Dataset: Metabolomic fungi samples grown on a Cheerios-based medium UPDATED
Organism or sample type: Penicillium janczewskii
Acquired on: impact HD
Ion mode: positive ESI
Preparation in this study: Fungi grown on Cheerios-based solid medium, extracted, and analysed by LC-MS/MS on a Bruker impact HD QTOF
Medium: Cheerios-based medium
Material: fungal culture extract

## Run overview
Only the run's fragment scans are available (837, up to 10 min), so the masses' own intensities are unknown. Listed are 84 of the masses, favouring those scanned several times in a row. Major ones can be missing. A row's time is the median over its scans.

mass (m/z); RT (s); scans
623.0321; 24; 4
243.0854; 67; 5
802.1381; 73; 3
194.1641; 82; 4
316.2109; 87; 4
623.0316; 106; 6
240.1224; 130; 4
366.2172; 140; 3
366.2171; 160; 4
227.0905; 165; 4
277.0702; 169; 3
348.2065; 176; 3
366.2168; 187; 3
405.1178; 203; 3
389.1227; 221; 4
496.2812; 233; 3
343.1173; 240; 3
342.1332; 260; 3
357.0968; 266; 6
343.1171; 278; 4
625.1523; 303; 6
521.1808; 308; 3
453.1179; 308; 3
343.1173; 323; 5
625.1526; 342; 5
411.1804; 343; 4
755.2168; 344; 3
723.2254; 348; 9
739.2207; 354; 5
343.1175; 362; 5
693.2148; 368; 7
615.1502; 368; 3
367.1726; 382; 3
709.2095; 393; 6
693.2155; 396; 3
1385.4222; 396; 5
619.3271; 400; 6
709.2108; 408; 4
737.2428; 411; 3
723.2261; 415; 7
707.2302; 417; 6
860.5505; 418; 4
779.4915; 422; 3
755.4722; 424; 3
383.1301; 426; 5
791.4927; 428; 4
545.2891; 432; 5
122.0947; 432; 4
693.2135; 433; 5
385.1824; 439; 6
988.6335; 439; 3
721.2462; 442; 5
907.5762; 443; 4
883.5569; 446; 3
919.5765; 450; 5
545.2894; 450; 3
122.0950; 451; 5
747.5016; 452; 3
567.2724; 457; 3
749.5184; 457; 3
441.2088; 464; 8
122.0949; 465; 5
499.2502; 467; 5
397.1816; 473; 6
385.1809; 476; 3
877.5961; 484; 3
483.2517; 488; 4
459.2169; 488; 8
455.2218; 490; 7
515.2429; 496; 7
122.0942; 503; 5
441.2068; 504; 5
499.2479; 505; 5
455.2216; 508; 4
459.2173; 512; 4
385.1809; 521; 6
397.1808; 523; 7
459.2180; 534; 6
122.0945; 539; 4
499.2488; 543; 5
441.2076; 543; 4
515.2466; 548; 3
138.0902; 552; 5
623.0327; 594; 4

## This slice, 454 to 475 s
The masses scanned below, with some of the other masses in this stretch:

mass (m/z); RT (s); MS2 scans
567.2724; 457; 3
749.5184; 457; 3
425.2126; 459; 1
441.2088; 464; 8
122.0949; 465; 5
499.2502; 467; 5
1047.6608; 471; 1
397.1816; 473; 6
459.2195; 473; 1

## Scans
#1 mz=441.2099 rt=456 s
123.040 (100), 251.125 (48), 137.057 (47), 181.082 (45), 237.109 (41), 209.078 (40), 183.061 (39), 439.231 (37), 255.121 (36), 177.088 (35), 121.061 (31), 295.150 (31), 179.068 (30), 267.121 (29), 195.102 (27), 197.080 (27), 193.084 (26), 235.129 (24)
Ion C20H34NaO9+, likely [M+Na]+ of C20H34O9; structure open. A better scan would help confirm this.
Annotated peaks:
- 121.061 C6H10NaO+
- 137.057 C6H10NaO2+
- 177.088 C9H14NaO2+
- 179.068 C8H12NaO3+
- 181.082 C8H14NaO3+
- 183.061 C7H12NaO4+
- 193.084 C9H14NaO3+
- 195.102 C11H15O3+
- 197.080 C10H13O4+
- 209.078 C9H14NaO4+
- 235.129 C12H20NaO3+
- 237.109 C11H18NaO4+
- 251.125 C12H20NaO4+
- 295.150 C14H24NaO5+

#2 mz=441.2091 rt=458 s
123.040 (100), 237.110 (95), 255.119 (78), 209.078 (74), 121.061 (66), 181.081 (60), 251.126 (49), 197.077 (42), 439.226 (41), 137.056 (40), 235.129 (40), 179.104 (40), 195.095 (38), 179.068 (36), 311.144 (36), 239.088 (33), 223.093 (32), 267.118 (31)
Ion C20H34NaO9+, likely [M+Na]+ of C20H34O9; structure open. A better scan would help confirm this.
Annotated peaks:
- 121.061 C6H10NaO+
- 137.056 C6H10NaO2+
- 179.068 C8H12NaO3+
- 179.104 C9H16NaO2+
- 197.077 C8H14NaO4+
- 209.078 C9H14NaO4+
- 223.093 C10H16NaO4+
- 235.129 C12H20NaO3+
- 237.110 C11H18NaO4+
- 239.088 C10H16NaO5+
- 255.119 C11H20NaO5+
- 267.118 C12H20NaO5+
- 311.144 C14H24NaO6+

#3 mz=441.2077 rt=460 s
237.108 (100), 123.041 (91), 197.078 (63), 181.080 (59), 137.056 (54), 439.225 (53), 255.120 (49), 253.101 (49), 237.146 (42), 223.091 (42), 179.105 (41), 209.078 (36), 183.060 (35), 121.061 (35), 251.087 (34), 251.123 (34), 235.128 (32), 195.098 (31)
Ion C20H34NaO9+, likely [M+Na]+ of C20H34O9; structure open. A better scan would help confirm this.
Annotated peaks:
- 121.061 C6H10NaO+
- 137.056 C6H10NaO2+
- 179.105 C9H16NaO2+
- 195.098 C9H16NaO3+
- 197.078 C8H14NaO4+
- 209.078 C9H14NaO4+
- 235.128 C12H20NaO3+
- 237.108 C11H18NaO4+
- 251.087 C11H16NaO5+
- 255.120 C11H20NaO5+

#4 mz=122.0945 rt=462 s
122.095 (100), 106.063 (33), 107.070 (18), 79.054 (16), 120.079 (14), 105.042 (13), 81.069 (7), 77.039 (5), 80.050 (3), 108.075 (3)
By mass alone: 107.070 C4H11O3+, 81.069 C6H9+, 79.054 C6H7+. No formula scored well. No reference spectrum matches.

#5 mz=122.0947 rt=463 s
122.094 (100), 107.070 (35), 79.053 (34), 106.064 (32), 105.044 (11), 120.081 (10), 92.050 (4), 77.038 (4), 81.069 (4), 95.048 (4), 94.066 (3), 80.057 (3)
Losses from the precursor: C2H7N to 77.038. By mass alone: 120.081 C8H10N+, 107.070 C4H11O3+, 92.050 C6H6N+. Commonly read as 120.081 (phenylalanine immonium), though other structures fit. No formula scored well. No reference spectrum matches.

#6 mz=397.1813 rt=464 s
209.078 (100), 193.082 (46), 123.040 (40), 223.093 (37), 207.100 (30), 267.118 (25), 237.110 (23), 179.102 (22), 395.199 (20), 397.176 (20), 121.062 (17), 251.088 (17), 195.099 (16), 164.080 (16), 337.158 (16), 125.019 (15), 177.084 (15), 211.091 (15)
Ion C18H30NaO8+, likely [M+Na]+ of C18H30O8; structure open. A better scan would help confirm this.
Annotated peaks:
- 121.062 C6H10NaO+
- 193.082 C9H14NaO3+
- 195.099 C9H16NaO3+
- 209.078 C9H14NaO4+
- 223.093 C10H16NaO4+
- 251.088 C11H16NaO5+
- 267.118 C12H20NaO5+

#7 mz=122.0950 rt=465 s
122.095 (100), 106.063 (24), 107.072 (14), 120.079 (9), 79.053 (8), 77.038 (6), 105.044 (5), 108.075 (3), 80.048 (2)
Losses from the precursor: C2H7N to 77.038. By mass alone: 77.038 C6H5+. No formula scored well. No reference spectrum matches.

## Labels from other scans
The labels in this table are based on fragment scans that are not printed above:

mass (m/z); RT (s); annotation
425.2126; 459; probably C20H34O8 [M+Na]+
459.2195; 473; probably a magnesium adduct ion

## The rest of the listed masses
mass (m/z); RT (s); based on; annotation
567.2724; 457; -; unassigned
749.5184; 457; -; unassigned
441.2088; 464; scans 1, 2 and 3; probably C20H34O9 [M+Na]+
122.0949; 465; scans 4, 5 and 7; unassigned
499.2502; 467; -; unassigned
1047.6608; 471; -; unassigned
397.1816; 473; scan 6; probably C18H30O8 [M+Na]+